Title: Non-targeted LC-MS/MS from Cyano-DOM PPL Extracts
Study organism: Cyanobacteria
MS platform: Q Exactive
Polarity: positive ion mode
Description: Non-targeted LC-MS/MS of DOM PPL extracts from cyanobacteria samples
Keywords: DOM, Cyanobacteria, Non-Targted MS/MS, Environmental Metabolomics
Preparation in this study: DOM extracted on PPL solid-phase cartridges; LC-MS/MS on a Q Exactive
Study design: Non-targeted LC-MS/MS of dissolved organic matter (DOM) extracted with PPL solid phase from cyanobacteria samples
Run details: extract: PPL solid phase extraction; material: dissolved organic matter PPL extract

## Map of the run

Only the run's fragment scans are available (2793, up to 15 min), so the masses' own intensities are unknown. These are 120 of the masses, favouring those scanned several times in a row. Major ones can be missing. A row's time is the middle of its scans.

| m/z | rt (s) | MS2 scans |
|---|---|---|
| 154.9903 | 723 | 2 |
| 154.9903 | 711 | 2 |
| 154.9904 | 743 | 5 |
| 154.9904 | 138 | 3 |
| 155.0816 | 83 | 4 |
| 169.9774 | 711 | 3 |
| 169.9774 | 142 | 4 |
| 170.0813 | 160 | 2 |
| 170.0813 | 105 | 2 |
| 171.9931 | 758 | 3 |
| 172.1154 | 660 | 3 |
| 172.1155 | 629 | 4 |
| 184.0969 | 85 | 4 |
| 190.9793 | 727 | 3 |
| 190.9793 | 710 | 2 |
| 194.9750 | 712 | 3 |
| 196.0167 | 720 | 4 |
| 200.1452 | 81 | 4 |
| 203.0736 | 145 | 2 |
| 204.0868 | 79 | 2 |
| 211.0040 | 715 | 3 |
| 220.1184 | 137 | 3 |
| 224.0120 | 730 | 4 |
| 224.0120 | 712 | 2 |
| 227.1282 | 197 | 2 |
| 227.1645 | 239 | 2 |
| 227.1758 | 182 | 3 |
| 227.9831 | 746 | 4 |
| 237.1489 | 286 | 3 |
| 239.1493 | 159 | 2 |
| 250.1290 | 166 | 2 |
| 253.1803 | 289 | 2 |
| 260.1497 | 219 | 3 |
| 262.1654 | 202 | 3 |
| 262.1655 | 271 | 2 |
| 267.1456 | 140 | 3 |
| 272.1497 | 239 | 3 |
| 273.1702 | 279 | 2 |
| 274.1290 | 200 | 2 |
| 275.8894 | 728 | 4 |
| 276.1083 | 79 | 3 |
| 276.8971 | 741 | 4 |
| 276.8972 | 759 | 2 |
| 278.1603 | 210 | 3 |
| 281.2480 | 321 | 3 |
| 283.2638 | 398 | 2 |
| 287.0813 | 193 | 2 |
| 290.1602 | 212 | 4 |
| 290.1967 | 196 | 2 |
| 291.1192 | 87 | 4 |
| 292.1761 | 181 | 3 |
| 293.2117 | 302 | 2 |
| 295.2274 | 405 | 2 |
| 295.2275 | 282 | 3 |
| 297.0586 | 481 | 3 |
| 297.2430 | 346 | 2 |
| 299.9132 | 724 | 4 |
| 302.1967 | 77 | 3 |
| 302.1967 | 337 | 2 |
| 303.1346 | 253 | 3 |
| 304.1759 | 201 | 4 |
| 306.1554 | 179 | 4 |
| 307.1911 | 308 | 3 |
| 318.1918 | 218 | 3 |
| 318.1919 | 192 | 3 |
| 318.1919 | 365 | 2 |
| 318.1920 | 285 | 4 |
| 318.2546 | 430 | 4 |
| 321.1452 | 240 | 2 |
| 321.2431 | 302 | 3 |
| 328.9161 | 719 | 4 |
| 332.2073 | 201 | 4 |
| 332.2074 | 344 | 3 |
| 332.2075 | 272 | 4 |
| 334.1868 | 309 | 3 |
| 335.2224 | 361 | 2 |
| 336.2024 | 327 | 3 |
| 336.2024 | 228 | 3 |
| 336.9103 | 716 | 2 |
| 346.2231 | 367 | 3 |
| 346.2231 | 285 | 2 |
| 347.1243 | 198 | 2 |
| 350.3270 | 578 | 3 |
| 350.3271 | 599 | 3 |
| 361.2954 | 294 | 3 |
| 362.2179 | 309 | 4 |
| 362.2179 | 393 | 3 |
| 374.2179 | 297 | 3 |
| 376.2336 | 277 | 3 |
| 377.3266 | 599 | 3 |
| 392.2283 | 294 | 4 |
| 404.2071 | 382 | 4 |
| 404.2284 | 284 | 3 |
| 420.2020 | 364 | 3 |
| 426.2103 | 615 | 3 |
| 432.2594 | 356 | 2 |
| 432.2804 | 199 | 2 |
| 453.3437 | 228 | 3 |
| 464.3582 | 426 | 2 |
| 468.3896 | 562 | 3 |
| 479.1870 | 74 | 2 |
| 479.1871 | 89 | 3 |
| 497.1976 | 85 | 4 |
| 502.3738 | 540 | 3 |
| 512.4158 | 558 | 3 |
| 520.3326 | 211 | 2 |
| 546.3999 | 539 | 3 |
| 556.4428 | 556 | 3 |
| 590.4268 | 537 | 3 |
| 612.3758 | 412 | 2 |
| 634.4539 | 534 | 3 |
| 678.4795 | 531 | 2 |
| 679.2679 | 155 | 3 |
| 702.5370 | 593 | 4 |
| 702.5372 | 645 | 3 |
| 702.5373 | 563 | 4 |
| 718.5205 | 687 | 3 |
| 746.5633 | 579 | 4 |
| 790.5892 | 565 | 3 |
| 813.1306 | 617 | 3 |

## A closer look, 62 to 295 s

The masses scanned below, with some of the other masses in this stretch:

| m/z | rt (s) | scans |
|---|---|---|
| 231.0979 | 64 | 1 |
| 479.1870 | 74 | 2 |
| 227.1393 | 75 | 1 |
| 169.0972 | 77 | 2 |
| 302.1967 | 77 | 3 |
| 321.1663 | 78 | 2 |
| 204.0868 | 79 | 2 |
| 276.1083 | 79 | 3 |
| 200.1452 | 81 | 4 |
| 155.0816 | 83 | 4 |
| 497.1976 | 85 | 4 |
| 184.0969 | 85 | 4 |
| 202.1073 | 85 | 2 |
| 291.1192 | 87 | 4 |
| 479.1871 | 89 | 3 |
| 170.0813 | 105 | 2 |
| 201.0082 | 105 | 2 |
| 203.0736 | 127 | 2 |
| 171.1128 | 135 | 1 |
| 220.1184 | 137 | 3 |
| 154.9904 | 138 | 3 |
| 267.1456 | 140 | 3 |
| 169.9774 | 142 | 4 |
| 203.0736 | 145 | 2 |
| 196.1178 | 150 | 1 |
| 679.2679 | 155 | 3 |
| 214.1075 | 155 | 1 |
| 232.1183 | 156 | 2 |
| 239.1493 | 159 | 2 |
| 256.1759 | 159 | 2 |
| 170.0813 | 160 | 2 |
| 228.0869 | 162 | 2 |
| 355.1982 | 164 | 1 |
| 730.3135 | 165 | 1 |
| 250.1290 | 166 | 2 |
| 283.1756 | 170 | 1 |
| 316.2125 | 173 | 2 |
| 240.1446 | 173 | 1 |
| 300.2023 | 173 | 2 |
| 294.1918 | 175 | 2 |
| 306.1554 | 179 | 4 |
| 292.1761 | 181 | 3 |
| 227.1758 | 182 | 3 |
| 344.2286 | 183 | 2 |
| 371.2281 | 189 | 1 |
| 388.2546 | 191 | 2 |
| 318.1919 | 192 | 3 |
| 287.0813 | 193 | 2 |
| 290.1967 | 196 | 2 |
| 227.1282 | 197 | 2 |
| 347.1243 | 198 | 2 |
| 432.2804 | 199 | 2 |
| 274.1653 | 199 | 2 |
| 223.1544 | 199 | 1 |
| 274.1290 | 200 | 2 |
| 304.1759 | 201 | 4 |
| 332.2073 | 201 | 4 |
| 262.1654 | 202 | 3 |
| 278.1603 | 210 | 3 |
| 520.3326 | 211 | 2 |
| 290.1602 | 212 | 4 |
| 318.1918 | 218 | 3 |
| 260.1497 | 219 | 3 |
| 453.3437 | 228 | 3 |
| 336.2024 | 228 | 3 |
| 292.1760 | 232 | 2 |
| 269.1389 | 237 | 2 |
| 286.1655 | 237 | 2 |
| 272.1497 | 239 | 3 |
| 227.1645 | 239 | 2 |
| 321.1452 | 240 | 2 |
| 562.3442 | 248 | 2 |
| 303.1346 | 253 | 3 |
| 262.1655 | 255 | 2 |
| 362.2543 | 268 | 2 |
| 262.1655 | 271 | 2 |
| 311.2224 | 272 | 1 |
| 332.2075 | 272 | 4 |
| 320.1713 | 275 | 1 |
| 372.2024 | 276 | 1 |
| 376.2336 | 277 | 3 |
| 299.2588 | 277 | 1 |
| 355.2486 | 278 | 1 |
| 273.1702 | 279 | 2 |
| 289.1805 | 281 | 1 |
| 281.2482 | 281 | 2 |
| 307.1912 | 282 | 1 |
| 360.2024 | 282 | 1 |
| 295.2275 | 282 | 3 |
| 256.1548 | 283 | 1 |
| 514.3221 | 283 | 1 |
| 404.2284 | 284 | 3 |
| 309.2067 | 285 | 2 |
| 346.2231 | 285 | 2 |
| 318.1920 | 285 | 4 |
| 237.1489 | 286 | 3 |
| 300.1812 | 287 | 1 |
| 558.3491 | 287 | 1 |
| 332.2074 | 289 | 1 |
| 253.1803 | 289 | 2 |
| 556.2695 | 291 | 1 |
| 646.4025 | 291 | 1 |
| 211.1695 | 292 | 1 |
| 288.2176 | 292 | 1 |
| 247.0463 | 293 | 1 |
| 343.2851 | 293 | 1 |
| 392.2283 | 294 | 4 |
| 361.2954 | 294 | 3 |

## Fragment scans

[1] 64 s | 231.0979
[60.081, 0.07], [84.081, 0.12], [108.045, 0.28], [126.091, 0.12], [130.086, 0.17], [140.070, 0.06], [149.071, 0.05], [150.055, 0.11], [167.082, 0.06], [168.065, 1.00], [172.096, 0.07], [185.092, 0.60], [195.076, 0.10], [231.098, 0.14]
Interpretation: C9H15N2O5+; most likely C9H14N2O5 as [M+H]+. No structure assigned.
Peak assignments: 60.081 C3H10N+; 84.081 C5H10N+; 108.045 C6H6NO+; 126.091 C7H12NO+; 130.086 C6H12NO2+; 140.070 C7H10NO2+; 149.071 C8H9N2O+; 150.055 C8H8NO2+; 167.082 C8H11N2O2+; 168.065 C8H10NO3+; 172.096 C8H14NO3+; 185.092 C8H13N2O3+; 195.076 C9H11N2O3+; 231.098 C9H15N2O5+ precursor

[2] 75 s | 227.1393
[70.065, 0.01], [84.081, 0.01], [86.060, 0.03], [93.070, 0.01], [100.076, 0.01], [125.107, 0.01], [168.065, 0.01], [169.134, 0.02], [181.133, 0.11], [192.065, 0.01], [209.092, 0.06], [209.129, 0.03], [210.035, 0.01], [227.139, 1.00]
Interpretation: Ion formula C11H19N2O3+; adduct and structure open.
Peak assignments: 70.065 C4H8N+; 84.081 C5H10N+; 86.060 C4H8NO+; 93.070 C7H9+; 100.076 C5H10NO+; 125.107 C7H13N2+; 168.065 C8H10NO3+; 169.134 C9H17N2O+; 181.133 C10H17N2O+; 209.129 C11H17N2O2+; 227.139 C11H19N2O3+ precursor

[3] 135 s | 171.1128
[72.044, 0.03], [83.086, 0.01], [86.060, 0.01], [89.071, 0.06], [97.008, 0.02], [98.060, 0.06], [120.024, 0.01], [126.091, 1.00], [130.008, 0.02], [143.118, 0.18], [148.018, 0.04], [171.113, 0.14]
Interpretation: Ion formula C8H15N2O2+; adduct and structure open.
Peak assignments: 89.071 C3H9N2O+; 98.060 C5H8NO+; 126.091 C7H12NO+; 143.118 C7H15N2O+; 171.113 C8H15N2O2+ precursor
Structure candidates for C8H14N2O2 [M+H]+, most likely first: Levetiracetam, CCC(C(N)=O)N1CCCC1=O (10%); N-(3-formamidopropyl)but-2-enamide, CC=CC(=O)NCCCNC=O (3%); something else (87%)

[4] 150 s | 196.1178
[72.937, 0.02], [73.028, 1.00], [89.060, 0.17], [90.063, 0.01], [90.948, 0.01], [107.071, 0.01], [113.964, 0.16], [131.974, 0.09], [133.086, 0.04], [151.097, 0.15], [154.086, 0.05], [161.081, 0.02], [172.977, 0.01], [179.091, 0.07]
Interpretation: C7H18NO5+; most likely C7H14O5 as [M+NH4]+. No structure assigned. Likely class: Carboxylic acids and derivatives.
Peak assignments: 73.028 C3H5O2+; 89.060 C4H9O2+; 151.097 C6H15O4+; 179.091 C7H15O5+
Structure candidates for C7H14O5 [M+NH4]+, most likely first: 2-[2-(2-hydroxyethoxy)ethoxy]ethyl formate, O=COCCOCCOCCO (44%); something else (56%)

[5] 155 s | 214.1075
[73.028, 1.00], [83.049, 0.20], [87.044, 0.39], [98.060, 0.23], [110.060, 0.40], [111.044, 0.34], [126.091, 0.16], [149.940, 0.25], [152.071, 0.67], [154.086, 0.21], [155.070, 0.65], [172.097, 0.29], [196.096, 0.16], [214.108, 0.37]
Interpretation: Ion formula C10H16NO4+; adduct and structure open.
Peak assignments: 73.028 C3H5O2+; 83.049 C5H7O+; 87.044 C4H7O2+; 98.060 C5H8NO+; 110.060 C6H8NO+; 111.044 C6H7O2+; 126.091 C7H12NO+; 152.071 C8H10NO2+; 154.086 C8H12NO2+; 155.070 C8H11O3+; 172.097 C8H14NO3+; 196.096 C10H14NO3+; 214.108 C10H16NO4+ precursor

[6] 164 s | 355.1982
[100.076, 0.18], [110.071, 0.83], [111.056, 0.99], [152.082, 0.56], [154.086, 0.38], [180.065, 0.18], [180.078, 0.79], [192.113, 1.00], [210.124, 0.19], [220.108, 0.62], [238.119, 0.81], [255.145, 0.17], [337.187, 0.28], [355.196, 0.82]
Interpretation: C16H27N4O5+; most likely C16H26N4O5 as [M+H]+. No structure assigned. Likely class: Carboxylic acids and derivatives.
Peak assignments: 100.076 C5H10NO+; 110.071 C5H8N3+; 111.056 C5H7N2O+; 152.082 C7H10N3O+; 154.086 C8H12NO2+; 180.065 C9H10NO3+; 180.078 C8H10N3O2+; 192.113 C10H14N3O+; 210.124 C10H16N3O2+; 220.108 C11H14N3O2+; 238.119 C11H16N3O3+; 255.145 C11H19N4O3+; 337.187 C16H25N4O4+; 355.196 C16H27N4O5+ precursor
Structure candidates for C16H26N4O5 [M+H]+, most likely first: CCC(O)CC(=O)NC(Cc1cnc[nH]1)C(=O)NC(C(=O)O)C(C)C (in silico) (16%); something else (84%)

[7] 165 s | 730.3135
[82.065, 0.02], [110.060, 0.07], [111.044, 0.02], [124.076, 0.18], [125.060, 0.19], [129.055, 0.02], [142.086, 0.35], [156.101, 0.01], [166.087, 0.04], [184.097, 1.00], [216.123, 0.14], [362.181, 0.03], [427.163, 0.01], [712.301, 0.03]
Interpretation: Ion formula C30H52NO19+; adduct and structure open.
Peak assignments: 110.060 C6H8NO+; 124.076 C7H10NO+; 125.060 C7H9O2+; 142.086 C7H12NO2+; 166.087 C9H12NO2+; 184.097 C9H14NO3+; 216.123 C10H18NO4+

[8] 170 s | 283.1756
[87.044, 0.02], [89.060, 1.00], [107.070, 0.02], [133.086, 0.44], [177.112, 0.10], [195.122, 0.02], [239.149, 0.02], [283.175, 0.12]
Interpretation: Hexaethylene glycol, C12H26O7, [M+H]+, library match (level 2). SMILES OCCOCCOCCOCCOCCOCCO.
Peak assignments: 87.044 C4H7O2+; 89.060 C4H9O2+; 133.086 C6H13O3+; 177.112 C8H17O4+; 195.122 C8H19O5+; 239.149 C10H23O6+; 283.175 C12H27O7+ precursor

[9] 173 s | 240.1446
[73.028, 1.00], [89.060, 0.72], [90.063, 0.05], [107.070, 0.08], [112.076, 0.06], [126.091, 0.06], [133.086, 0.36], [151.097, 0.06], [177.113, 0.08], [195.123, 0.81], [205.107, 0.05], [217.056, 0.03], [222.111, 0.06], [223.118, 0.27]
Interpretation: Ion formula C9H22NO6+; adduct and structure open. Likely class: Carboxylic acids and derivatives.
Peak assignments: 73.028 C3H5O2+; 89.060 C4H9O2+; 107.070 C4H11O3+; 133.086 C6H13O3+; 151.097 C6H15O4+; 177.113 C8H17O4+; 195.123 C8H19O5+; 205.107 C9H17O5+; 223.118 C9H19O6+

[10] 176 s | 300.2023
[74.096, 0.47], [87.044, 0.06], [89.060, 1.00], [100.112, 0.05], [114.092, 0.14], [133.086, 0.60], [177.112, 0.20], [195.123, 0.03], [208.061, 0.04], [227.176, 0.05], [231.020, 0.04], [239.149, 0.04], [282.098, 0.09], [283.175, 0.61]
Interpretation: Appears at about the same time as scan 8, and the two masses fit one molecule, C12H26O7, as [M+H]+ there and [M+NH4]+ here. That would make the ion C12H30NO7+.
Peak assignments: 87.044 C4H7O2+; 89.060 C4H9O2+; 133.086 C6H13O3+; 239.149 C10H23O6+; 283.175 C12H27O7+

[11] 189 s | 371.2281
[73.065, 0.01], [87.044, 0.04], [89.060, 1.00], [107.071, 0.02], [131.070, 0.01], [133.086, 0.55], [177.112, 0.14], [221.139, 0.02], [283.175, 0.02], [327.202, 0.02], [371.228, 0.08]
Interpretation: Best structure, with high confidence: Octaethylene glycol, OCCOCCOCCOCCOCCOCCOCCOCCO (C16H34O9, [M+H]+). Likely class: Organooxygen compounds.
Peak assignments: 89.060 C4H9O2+; 133.086 C6H13O3+; 177.112 C8H17O4+; 371.228 C16H35O9+ precursor
Structure candidates for C16H34O9 [M+H]+, most likely first: Octaethylene glycol, OCCOCCOCCOCCOCCOCCOCCOCCO (92%); something else (8%)

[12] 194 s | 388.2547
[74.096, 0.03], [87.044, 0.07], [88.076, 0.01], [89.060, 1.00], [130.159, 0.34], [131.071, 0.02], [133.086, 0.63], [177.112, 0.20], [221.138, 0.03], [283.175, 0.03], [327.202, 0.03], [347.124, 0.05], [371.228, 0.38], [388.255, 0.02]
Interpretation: Appears at about the same time as scan 11, and together they fit one molecule, C16H34O9, as [M+H]+ there and [M+NH4]+ here. The ion is then C16H38NO9+.
Peak assignments: 87.044 C4H7O2+; 89.060 C4H9O2+; 133.086 C6H13O3+; 177.112 C8H17O4+; 371.228 C16H35O9+; 388.255 C16H38NO9+ precursor

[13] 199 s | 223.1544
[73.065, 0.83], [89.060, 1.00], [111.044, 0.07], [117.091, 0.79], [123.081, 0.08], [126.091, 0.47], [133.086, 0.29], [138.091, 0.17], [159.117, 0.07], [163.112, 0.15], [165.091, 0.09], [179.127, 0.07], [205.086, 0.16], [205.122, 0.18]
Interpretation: C10H23O5+; most likely C10H22O5 as [M+H]+. No structure assigned. Likely class: Organooxygen compounds.
Peak assignments: 73.065 C4H9O+; 89.060 C4H9O2+; 111.044 C6H7O2+; 117.091 C6H13O2+; 123.081 C8H11O+; 133.086 C6H13O3+; 179.127 C8H19O4+
Structure candidates for C10H22O5 [M+H]+, most likely first: 3,6,9,12-Tetraoxatetradecan-1-ol, CCOCCOCCOCCOCCO (50%); something else (50%)

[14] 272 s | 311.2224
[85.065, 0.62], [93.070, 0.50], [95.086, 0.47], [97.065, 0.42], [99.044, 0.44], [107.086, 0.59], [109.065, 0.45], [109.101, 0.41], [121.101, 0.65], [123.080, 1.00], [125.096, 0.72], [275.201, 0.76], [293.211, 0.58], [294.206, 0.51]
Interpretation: Ion formula C18H31O4+; adduct and structure open.
Peak assignments: 85.065 C5H9O+; 93.070 C7H9+; 95.086 C7H11+; 97.065 C6H9O+; 99.044 C5H7O2+; 107.086 C8H11+; 109.065 C7H9O+; 109.101 C8H13+; 121.101 C9H13+; 123.080 C8H11O+; 125.096 C8H13O+; 275.201 C18H27O2+; 293.211 C18H29O3+

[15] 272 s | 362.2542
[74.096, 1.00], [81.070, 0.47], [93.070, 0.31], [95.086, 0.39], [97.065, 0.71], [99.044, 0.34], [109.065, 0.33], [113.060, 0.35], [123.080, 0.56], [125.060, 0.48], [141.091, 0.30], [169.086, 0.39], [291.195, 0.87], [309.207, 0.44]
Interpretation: Ion formula C18H36NO6+; adduct and structure open.
Peak assignments: 81.070 C6H9+; 93.070 C7H9+; 95.086 C7H11+; 97.065 C6H9O+; 99.044 C5H7O2+; 109.065 C7H9O+; 113.060 C6H9O2+; 123.080 C8H11O+; 125.060 C7H9O2+; 141.091 C8H13O2+; 169.086 C9H13O3+; 291.195 C18H27O3+; 309.207 C18H29O4+

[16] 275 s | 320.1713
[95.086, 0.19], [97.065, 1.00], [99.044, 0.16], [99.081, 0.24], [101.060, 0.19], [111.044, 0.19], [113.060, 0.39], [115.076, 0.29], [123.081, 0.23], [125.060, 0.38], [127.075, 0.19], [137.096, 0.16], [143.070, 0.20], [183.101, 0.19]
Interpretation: C14H26NO7+; most likely C14H22O7 as [M+NH4]+. No structure assigned.
Peak assignments: 95.086 C7H11+; 97.065 C6H9O+; 99.044 C5H7O2+; 99.081 C6H11O+; 101.060 C5H9O2+; 111.044 C6H7O2+; 113.060 C6H9O2+; 115.076 C6H11O2+; 123.081 C8H11O+; 125.060 C7H9O2+; 127.075 C7H11O2+; 137.096 C9H13O+; 143.070 C7H11O3+; 183.101 C10H15O3+

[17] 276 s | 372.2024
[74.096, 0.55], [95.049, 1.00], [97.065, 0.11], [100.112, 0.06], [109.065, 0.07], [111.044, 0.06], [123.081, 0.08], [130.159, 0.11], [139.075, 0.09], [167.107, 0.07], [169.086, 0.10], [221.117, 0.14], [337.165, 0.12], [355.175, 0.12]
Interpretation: Ion formula C18H30NO7+; adduct and structure open.
Peak assignments: 95.049 C6H7O+; 97.065 C6H9O+; 109.065 C7H9O+; 111.044 C6H7O2+; 123.081 C8H11O+; 139.075 C8H11O2+; 167.107 C10H15O2+; 169.086 C9H13O3+; 221.117 C13H17O3+; 337.165 C18H25O6+; 355.175 C18H27O7+

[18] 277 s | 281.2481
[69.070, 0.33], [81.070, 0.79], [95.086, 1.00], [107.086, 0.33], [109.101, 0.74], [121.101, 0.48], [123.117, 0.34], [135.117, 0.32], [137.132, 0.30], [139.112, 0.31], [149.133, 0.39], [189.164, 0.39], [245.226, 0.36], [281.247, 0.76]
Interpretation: Ion formula C18H33O2+; adduct and structure open.
Peak assignments: 69.070 C5H9+; 81.070 C6H9+; 95.086 C7H11+; 107.086 C8H11+; 109.101 C8H13+; 121.101 C9H13+; 123.117 C9H15+; 135.117 C10H15+; 137.132 C10H17+; 139.112 C9H15O+; 149.133 C11H17+; 245.226 C18H29+; 281.247 C18H33O2+ precursor

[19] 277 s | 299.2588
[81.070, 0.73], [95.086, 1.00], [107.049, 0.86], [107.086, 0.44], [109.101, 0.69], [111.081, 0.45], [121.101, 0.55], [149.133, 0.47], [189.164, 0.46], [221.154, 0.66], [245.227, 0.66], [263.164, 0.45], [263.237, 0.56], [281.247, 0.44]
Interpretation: Ion formula C18H35O3+; adduct and structure open.
Peak assignments: 81.070 C6H9+; 95.086 C7H11+; 107.049 C7H7O+; 107.086 C8H11+; 109.101 C8H13+; 111.081 C7H11O+; 121.101 C9H13+; 149.133 C11H17+; 245.227 C18H29+; 263.237 C18H31O+; 281.247 C18H33O2+

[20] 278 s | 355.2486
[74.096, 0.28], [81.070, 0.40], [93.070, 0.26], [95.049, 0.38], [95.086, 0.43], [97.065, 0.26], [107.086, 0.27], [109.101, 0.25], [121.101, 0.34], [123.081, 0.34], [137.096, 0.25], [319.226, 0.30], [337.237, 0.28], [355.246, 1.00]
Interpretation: Ion formula C20H35O5+; adduct and structure open.
Peak assignments: 81.070 C6H9+; 93.070 C7H9+; 95.049 C6H7O+; 95.086 C7H11+; 97.065 C6H9O+; 107.086 C8H11+; 109.101 C8H13+; 121.101 C9H13+; 123.081 C8H11O+; 137.096 C9H13O+; 319.226 C20H31O3+; 337.237 C20H33O4+; 355.246 C20H35O5+ precursor

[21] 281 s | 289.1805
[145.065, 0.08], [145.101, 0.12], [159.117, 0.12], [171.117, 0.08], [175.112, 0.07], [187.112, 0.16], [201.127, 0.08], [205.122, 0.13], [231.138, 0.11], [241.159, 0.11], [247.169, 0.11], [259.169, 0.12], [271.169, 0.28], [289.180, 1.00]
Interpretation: Ion formula C18H25O3+; adduct and structure open.
Peak assignments: 145.065 C10H9O+; 145.101 C11H13+; 159.117 C12H15+; 171.117 C13H15+; 175.112 C12H15O+; 187.112 C13H15O+; 201.127 C14H17O+; 205.122 C13H17O2+; 231.138 C15H19O2+; 241.159 C17H21O+; 247.169 C16H23O2+; 259.169 C17H23O2+; 271.169 C18H23O2+; 289.180 C18H25O3+ precursor

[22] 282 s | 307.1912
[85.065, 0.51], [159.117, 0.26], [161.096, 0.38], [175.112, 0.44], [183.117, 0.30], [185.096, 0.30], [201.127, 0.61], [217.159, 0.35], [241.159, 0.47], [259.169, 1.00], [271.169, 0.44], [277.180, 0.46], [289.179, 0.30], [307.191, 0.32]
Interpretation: Ion formula C18H27O4+; adduct and structure open.
Peak assignments: 85.065 C5H9O+; 159.117 C12H15+; 161.096 C11H13O+; 175.112 C12H15O+; 201.127 C14H17O+; 217.159 C15H21O+; 241.159 C17H21O+; 259.169 C17H23O2+; 271.169 C18H23O2+; 277.180 C17H25O3+; 289.179 C18H25O3+; 307.191 C18H27O4+ precursor

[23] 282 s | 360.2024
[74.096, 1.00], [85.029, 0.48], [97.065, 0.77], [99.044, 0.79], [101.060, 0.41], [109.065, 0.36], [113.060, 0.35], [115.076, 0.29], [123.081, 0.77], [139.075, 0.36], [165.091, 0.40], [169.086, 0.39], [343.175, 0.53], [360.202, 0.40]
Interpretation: Ion formula C17H30NO7+; adduct and structure open.
Peak assignments: 85.029 C4H5O2+; 97.065 C6H9O+; 99.044 C5H7O2+; 101.060 C5H9O2+; 109.065 C7H9O+; 113.060 C6H9O2+; 115.076 C6H11O2+; 123.081 C8H11O+; 139.075 C8H11O2+; 165.091 C10H13O2+; 169.086 C9H13O3+; 343.175 C17H27O7+; 360.202 C17H30NO7+ precursor

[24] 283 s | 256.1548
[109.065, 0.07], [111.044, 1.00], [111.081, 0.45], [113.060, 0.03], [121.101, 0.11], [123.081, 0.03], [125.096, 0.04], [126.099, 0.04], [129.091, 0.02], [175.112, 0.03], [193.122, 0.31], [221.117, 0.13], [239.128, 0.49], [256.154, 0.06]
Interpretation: Ion formula C13H22NO4+; adduct and structure open.
Peak assignments: 109.065 C7H9O+; 111.044 C6H7O2+; 111.081 C7H11O+; 121.101 C9H13+; 193.122 C12H17O2+; 221.117 C13H17O3+; 239.128 C13H19O4+; 256.154 C13H22NO4+ precursor

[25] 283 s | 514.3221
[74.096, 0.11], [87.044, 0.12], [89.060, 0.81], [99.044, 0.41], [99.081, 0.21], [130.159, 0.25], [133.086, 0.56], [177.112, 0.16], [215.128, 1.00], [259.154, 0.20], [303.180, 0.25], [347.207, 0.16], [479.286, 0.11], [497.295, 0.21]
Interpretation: Ion formula C23H48NO11+; adduct and structure open.
Peak assignments: 87.044 C4H7O2+; 89.060 C4H9O2+; 99.044 C5H7O2+; 99.081 C6H11O+; 133.086 C6H13O3+; 177.112 C8H17O4+; 215.128 C11H19O4+; 259.154 C13H23O5+; 479.286 C23H43O10+; 497.295 C23H45O11+

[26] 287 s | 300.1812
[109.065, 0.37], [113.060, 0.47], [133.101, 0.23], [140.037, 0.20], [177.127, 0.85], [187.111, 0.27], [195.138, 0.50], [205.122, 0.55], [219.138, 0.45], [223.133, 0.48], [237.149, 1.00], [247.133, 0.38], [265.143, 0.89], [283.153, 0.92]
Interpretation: Ion formula C15H26NO5+; adduct and structure open.
Peak assignments: 109.065 C7H9O+; 113.060 C6H9O2+; 133.101 C10H13+; 177.127 C12H17O+; 187.111 C13H15O+; 195.138 C12H19O2+; 205.122 C13H17O2+; 219.138 C14H19O2+; 223.133 C13H19O3+; 237.149 C14H21O3+; 247.133 C15H19O3+; 265.143 C15H21O4+; 283.153 C15H23O5+

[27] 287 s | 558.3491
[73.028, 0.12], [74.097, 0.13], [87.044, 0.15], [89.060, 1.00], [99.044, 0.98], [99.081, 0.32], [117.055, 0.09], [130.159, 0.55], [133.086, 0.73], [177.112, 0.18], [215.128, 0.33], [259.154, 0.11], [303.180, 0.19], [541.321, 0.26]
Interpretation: Ion formula C25H52NO12+; adduct and structure open.
Peak assignments: 73.028 C3H5O2+; 87.044 C4H7O2+; 89.060 C4H9O2+; 99.044 C5H7O2+; 99.081 C6H11O+; 117.055 C5H9O3+; 133.086 C6H13O3+; 177.112 C8H17O4+; 215.128 C11H19O4+; 259.154 C13H23O5+; 303.180 C15H27O6+; 541.321 C25H49O12+

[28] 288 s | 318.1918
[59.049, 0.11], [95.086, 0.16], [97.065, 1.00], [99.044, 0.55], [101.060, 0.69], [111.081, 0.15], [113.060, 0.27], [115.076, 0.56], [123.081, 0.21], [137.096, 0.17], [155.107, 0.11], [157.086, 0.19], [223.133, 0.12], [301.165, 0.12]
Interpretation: Ion formula C15H28NO6+; adduct and structure open.
Peak assignments: 59.049 C3H7O+; 95.086 C7H11+; 97.065 C6H9O+; 99.044 C5H7O2+; 101.060 C5H9O2+; 111.081 C7H11O+; 113.060 C6H9O2+; 115.076 C6H11O2+; 123.081 C8H11O+; 137.096 C9H13O+; 155.107 C9H15O2+; 157.086 C8H13O3+; 223.133 C13H19O3+; 301.165 C15H25O6+

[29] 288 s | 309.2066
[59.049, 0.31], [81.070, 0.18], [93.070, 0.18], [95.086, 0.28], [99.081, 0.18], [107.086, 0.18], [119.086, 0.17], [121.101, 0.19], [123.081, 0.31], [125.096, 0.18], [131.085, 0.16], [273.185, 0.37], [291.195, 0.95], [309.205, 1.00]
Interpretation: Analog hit: FA 18:2;O3 | [M+H-2H2O]+ | delta +15.9949 | +O. That gives C18H29O4+. The formula is firmer than the structure.
Peak assignments: 81.070 C6H9+; 93.070 C7H9+; 95.086 C7H11+; 99.081 C6H11O+; 107.086 C8H11+; 119.086 C9H11+; 121.101 C9H13+; 123.081 C8H11O+; 125.096 C8H13O+; 131.085 C10H11+; 273.185 C18H25O2+; 291.195 C18H27O3+; 309.205 C18H29O4+ precursor

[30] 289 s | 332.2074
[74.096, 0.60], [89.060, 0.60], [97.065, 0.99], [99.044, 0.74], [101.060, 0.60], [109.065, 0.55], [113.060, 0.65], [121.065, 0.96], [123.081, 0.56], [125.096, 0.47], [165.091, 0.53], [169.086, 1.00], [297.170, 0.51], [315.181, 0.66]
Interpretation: Ion formula C16H30NO6+; adduct and structure open.
Peak assignments: 89.060 C4H9O2+; 97.065 C6H9O+; 99.044 C5H7O2+; 101.060 C5H9O2+; 109.065 C7H9O+; 113.060 C6H9O2+; 121.065 C8H9O+; 123.081 C8H11O+; 125.096 C8H13O+; 165.091 C10H13O2+; 169.086 C9H13O3+; 297.170 C16H25O5+; 315.181 C16H27O6+

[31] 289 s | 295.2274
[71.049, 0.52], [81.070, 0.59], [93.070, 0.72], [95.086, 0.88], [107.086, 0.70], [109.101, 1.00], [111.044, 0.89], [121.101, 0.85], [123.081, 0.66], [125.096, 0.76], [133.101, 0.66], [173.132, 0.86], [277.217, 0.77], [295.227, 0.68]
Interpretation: Ion formula C18H31O3+; adduct and structure open.
Peak assignments: 71.049 C4H7O+; 81.070 C6H9+; 93.070 C7H9+; 95.086 C7H11+; 107.086 C8H11+; 109.101 C8H13+; 111.044 C6H7O2+; 121.101 C9H13+; 123.081 C8H11O+; 125.096 C8H13O+; 133.101 C10H13+; 277.217 C18H29O2+; 295.227 C18H31O3+ precursor

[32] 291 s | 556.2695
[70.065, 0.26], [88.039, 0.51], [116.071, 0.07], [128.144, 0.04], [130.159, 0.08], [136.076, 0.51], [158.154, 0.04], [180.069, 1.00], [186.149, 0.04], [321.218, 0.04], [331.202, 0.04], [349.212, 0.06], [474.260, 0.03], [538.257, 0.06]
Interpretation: C26H42N3O8S+; most likely C26H41N3O8S as [M+H]+. No structure assigned. Likely class: Peptidomimetics.
Peak assignments: 70.065 C4H8N+; 88.039 C3H6NO2+; 116.071 C5H10NO2+; 128.144 C8H18N+; 130.159 C8H20N+; 136.076 C8H10NO+; 180.069 C6H14NO3S+; 321.218 C18H29N2O3+; 349.212 C19H29N2O4+; 538.257 C26H40N3O7S+
Structure candidates for C26H41N3O8S [M+H]+, most likely first: CCCCCCCC(NC=O)C(O)C(=O)NC(Cc1ccc(O)cc1)C(=O)N(C)C(CC[S+](C)[O-])C(=O)O (in silico) (14%); something else (86%)

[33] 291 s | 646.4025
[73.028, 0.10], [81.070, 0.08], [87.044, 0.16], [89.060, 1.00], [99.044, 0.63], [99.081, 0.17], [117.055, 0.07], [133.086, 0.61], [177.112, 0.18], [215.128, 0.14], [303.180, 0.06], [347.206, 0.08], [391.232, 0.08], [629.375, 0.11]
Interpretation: C29H60NO14+; most likely C29H56O14 as [M+NH4]+. No structure assigned. Likely class: Carboxylic acids and derivatives.
Peak assignments: 73.028 C3H5O2+; 81.070 C6H9+; 87.044 C4H7O2+; 89.060 C4H9O2+; 99.044 C5H7O2+; 99.081 C6H11O+; 117.055 C5H9O3+; 133.086 C6H13O3+; 177.112 C8H17O4+; 215.128 C11H19O4+; 303.180 C15H27O6+; 347.206 C17H31O7+; 629.375 C29H57O14+
Structure candidates for C29H56O14 [M+NH4]+, most likely first: C#CCOCCOCCOCCOCCOCCOCCOCCOCCOCCOCCOCCOCCOCCO (21%); something else (79%)

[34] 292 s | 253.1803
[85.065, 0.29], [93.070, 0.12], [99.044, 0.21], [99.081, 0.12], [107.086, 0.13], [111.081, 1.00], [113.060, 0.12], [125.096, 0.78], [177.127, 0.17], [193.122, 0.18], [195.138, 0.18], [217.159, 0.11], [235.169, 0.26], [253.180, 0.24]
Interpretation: Ion formula C15H25O3+; adduct and structure open.
Peak assignments: 85.065 C5H9O+; 93.070 C7H9+; 99.044 C5H7O2+; 99.081 C6H11O+; 107.086 C8H11+; 111.081 C7H11O+; 113.060 C6H9O2+; 125.096 C8H13O+; 177.127 C12H17O+; 193.122 C12H17O2+; 195.138 C12H19O2+; 217.159 C15H21O+; 235.169 C15H23O2+; 253.180 C15H25O3+ precursor

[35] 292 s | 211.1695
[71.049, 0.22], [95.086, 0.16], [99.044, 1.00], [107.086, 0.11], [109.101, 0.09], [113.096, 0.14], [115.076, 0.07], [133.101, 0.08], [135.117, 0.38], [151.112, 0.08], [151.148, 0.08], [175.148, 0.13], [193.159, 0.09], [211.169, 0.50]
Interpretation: Ion formula C13H23O2+; adduct and structure open.
Peak assignments: 71.049 C4H7O+; 95.086 C7H11+; 99.044 C5H7O2+; 107.086 C8H11+; 109.101 C8H13+; 113.096 C7H13O+; 115.076 C6H11O2+; 133.101 C10H13+; 135.117 C10H15+; 151.112 C10H15O+; 151.148 C11H19+; 175.148 C13H19+; 193.159 C13H21O+; 211.169 C13H23O2+ precursor

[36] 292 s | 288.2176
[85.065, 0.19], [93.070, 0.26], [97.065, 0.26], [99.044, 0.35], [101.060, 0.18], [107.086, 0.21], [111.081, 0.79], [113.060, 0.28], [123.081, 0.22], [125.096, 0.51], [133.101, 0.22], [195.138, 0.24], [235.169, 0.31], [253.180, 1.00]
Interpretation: C15H30NO4+; most likely C15H26O4 as [M+NH4]+. No structure assigned.
Peak assignments: 85.065 C5H9O+; 93.070 C7H9+; 97.065 C6H9O+; 99.044 C5H7O2+; 101.060 C5H9O2+; 107.086 C8H11+; 111.081 C7H11O+; 113.060 C6H9O2+; 123.081 C8H11O+; 125.096 C8H13O+; 133.101 C10H13+; 195.138 C12H19O2+; 235.169 C15H23O2+; 253.180 C15H25O3+

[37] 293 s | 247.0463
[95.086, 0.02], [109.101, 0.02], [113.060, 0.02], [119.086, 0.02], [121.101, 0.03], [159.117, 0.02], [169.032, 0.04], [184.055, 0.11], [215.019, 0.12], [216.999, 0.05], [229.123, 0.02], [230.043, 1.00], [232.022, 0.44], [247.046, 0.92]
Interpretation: C10H15O3S2+; most likely C10H14O3S2 as [M+H]+. No structure assigned.
Peak assignments: 184.055 C9H12O2S+•; 215.019 C9H11O2S2+; 216.999 C8H9O3S2+; 230.043 C10H14O2S2+•; 232.022 C9H12O3S2+•; 247.046 C10H15O3S2+ precursor

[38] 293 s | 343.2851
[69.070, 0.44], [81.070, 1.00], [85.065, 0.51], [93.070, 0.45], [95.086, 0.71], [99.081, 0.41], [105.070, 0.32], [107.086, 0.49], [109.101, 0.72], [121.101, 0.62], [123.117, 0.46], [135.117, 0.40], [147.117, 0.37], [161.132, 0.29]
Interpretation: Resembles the [M+H]+ spectrum of FA 20:2 (m/z 309.2788); the precursor differs by +H2O2. Likely C20H38O4, observed as [M+H]+. The formula is firmer than the structure.
Peak assignments: 81.070 C6H9+; 85.065 C5H9O+; 93.070 C7H9+; 95.086 C7H11+; 99.081 C6H11O+; 105.070 C8H9+; 107.086 C8H11+; 109.101 C8H13+; 121.101 C9H13+; 123.117 C9H15+; 135.117 C10H15+; 147.117 C11H15+; 161.132 C12H17+

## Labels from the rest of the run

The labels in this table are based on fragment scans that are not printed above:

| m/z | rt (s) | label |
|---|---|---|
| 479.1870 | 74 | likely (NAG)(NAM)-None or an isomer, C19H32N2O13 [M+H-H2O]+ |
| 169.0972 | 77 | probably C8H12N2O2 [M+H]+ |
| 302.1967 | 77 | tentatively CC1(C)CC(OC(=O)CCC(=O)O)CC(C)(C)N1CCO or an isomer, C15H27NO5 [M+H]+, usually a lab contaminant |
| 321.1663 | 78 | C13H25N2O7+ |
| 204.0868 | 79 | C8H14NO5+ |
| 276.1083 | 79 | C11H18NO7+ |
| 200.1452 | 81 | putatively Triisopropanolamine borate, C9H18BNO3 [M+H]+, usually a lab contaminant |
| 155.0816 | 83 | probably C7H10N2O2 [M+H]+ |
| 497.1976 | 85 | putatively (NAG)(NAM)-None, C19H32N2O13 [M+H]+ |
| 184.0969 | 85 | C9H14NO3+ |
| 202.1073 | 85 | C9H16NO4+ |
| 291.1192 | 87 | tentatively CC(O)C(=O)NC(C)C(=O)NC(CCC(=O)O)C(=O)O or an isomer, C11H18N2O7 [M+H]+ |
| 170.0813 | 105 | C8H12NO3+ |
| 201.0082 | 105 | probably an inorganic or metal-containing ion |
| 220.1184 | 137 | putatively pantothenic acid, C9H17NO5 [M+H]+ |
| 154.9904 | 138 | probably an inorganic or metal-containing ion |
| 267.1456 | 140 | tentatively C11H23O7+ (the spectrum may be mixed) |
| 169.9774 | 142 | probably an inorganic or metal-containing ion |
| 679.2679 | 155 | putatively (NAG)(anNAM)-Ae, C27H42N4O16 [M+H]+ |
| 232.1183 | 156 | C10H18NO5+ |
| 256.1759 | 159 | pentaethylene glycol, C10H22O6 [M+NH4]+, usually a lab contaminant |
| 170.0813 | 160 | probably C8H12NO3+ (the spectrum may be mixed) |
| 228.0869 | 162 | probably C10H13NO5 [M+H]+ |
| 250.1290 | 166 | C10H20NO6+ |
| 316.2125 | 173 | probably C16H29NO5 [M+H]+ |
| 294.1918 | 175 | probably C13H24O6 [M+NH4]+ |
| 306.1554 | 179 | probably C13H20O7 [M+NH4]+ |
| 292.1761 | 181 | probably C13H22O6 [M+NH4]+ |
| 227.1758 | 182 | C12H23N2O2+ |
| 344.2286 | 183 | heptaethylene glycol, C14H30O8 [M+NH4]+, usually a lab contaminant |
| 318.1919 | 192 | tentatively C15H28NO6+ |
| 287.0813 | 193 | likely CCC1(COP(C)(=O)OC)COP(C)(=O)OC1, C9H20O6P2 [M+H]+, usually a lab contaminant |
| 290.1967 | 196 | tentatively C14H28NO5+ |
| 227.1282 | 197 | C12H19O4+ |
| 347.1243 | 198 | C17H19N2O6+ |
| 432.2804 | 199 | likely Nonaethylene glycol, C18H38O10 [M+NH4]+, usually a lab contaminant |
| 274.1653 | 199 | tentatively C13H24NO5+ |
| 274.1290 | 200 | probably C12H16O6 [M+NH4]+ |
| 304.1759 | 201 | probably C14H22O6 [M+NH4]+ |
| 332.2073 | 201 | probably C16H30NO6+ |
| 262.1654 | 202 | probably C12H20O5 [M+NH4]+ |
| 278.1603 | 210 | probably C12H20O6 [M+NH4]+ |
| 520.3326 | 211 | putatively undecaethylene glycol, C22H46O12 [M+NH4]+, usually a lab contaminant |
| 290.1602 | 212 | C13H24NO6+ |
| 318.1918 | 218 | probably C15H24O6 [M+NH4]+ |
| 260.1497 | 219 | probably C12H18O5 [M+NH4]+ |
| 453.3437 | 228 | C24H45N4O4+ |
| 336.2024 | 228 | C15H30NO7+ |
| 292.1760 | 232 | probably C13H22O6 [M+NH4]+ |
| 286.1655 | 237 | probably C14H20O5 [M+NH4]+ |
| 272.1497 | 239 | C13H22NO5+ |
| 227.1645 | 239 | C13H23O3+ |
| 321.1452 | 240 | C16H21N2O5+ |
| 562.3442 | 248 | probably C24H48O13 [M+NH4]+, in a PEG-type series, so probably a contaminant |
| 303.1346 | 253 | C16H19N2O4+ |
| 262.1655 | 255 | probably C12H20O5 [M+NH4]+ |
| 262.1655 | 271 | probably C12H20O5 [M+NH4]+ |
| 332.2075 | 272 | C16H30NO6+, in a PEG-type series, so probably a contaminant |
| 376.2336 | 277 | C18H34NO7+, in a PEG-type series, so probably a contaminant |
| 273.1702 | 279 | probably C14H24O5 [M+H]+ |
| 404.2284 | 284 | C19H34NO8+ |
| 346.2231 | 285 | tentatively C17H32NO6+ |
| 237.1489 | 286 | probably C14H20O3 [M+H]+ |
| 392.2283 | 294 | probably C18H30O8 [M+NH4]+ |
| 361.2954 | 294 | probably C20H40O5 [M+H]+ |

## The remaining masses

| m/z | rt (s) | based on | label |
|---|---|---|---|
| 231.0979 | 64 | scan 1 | probably C9H14N2O5 [M+H]+ |
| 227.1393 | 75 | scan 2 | C11H19N2O3+ |
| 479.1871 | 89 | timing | probably [M+H-H2O]+ of the molecule that gives 497.1976 (putatively (NAG)(NAM)-None) |
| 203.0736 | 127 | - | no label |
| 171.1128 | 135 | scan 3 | C8H15N2O2+ |
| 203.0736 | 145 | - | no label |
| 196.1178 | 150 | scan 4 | probably C7H14O5 [M+NH4]+ |
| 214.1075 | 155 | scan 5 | C10H16NO4+ |
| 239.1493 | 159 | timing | probably [M+H]+ of the molecule that gives 256.1759 (pentaethylene glycol), usually a lab contaminant |
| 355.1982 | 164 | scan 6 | probably C16H26N4O5 [M+H]+ |
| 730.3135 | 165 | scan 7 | C30H52NO19+ |
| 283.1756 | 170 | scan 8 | putatively Hexaethylene glycol, C12H26O7 [M+H]+, usually a lab contaminant |
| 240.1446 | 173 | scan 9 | C9H22NO6+ |
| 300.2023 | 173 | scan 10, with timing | probably [M+NH4]+ of the molecule that gives 283.1756 (putatively Hexaethylene glycol), usually a lab contaminant |
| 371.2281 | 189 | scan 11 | Octaethylene glycol, C16H34O9 [M+H]+, usually a lab contaminant |
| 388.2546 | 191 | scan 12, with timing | probably [M+NH4]+ of the molecule that gives 371.2281 (Octaethylene glycol), usually a lab contaminant |
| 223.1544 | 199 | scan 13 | probably C10H22O5 [M+H]+ |
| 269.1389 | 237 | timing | probably [M+H]+ of the molecule that gives 286.1655 (C14H20O5) |
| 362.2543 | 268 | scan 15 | C18H36NO6+ |
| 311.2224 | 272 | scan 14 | C18H31O4+ |
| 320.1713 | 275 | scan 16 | probably C14H22O7 [M+NH4]+ |
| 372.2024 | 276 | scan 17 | C18H30NO7+ |
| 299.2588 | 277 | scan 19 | C18H35O3+ |
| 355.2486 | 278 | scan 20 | C20H35O5+ |
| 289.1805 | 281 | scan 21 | C18H25O3+ |
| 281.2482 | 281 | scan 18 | C18H33O2+ |
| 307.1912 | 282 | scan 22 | C18H27O4+ |
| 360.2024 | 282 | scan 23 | C17H30NO7+ |
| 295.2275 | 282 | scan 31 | C18H31O3+ |
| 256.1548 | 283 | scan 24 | C13H22NO4+ |
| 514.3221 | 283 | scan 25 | C23H48NO11+ |
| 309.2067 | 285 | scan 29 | C18H29O4+ |
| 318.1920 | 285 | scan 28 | C15H28NO6+ |
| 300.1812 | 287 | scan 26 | C15H26NO5+ |
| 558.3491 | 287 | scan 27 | C25H52NO12+ |
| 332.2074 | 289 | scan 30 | C16H30NO6+, in a PEG-type series, so probably a contaminant |
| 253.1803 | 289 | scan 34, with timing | probably [M+H-H2O]+ of the molecule that gives 288.2176 (C15H26O4) |
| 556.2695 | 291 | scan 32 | probably C26H41N3O8S [M+H]+ |
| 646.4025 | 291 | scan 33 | probably C29H56O14 [M+NH4]+ |
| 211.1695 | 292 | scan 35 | C13H23O2+ |
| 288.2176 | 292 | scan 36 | probably C15H26O4 [M+NH4]+ |
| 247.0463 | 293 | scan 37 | probably C10H14O3S2 [M+H]+ |
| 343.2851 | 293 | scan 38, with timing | probably [M+H-H2O]+ of the molecule that gives 361.2954 (C20H40O5) |

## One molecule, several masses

- At 85 s, 2 masses probably come from one molecule, putatively (NAG)(NAM)-None (C19H32N2O13): 497.1976 [M+H]+ and 479.1871 [M+H-H2O]+.
- At 159 s, 2 masses probably come from one molecule, pentaethylene glycol (C10H22O6), usually a lab contaminant: 256.1759 [M+NH4]+ and 239.1493 [M+H]+.
- At 170 s, 2 masses probably come from one molecule, putatively Hexaethylene glycol (C12H26O7), usually a lab contaminant: 283.1756 [M+H]+ and 300.2023 [M+NH4]+.
- At 189 s, 2 masses probably come from one molecule, Octaethylene glycol (C16H34O9), usually a lab contaminant: 371.2281 [M+H]+ and 388.2546 [M+NH4]+.
- At 237 s, 2 masses probably come from one molecule, C14H20O5: 286.1655 [M+NH4]+ and 269.1389 [M+H]+.
- At 292 s, 2 masses probably come from one molecule, C15H26O4: 288.2176 [M+NH4]+ and 253.1803 [M+H-H2O]+.
- At 294 s, 2 masses probably come from one molecule, C20H40O5: 361.2954 [M+H]+ and 343.2851 [M+H-H2O]+.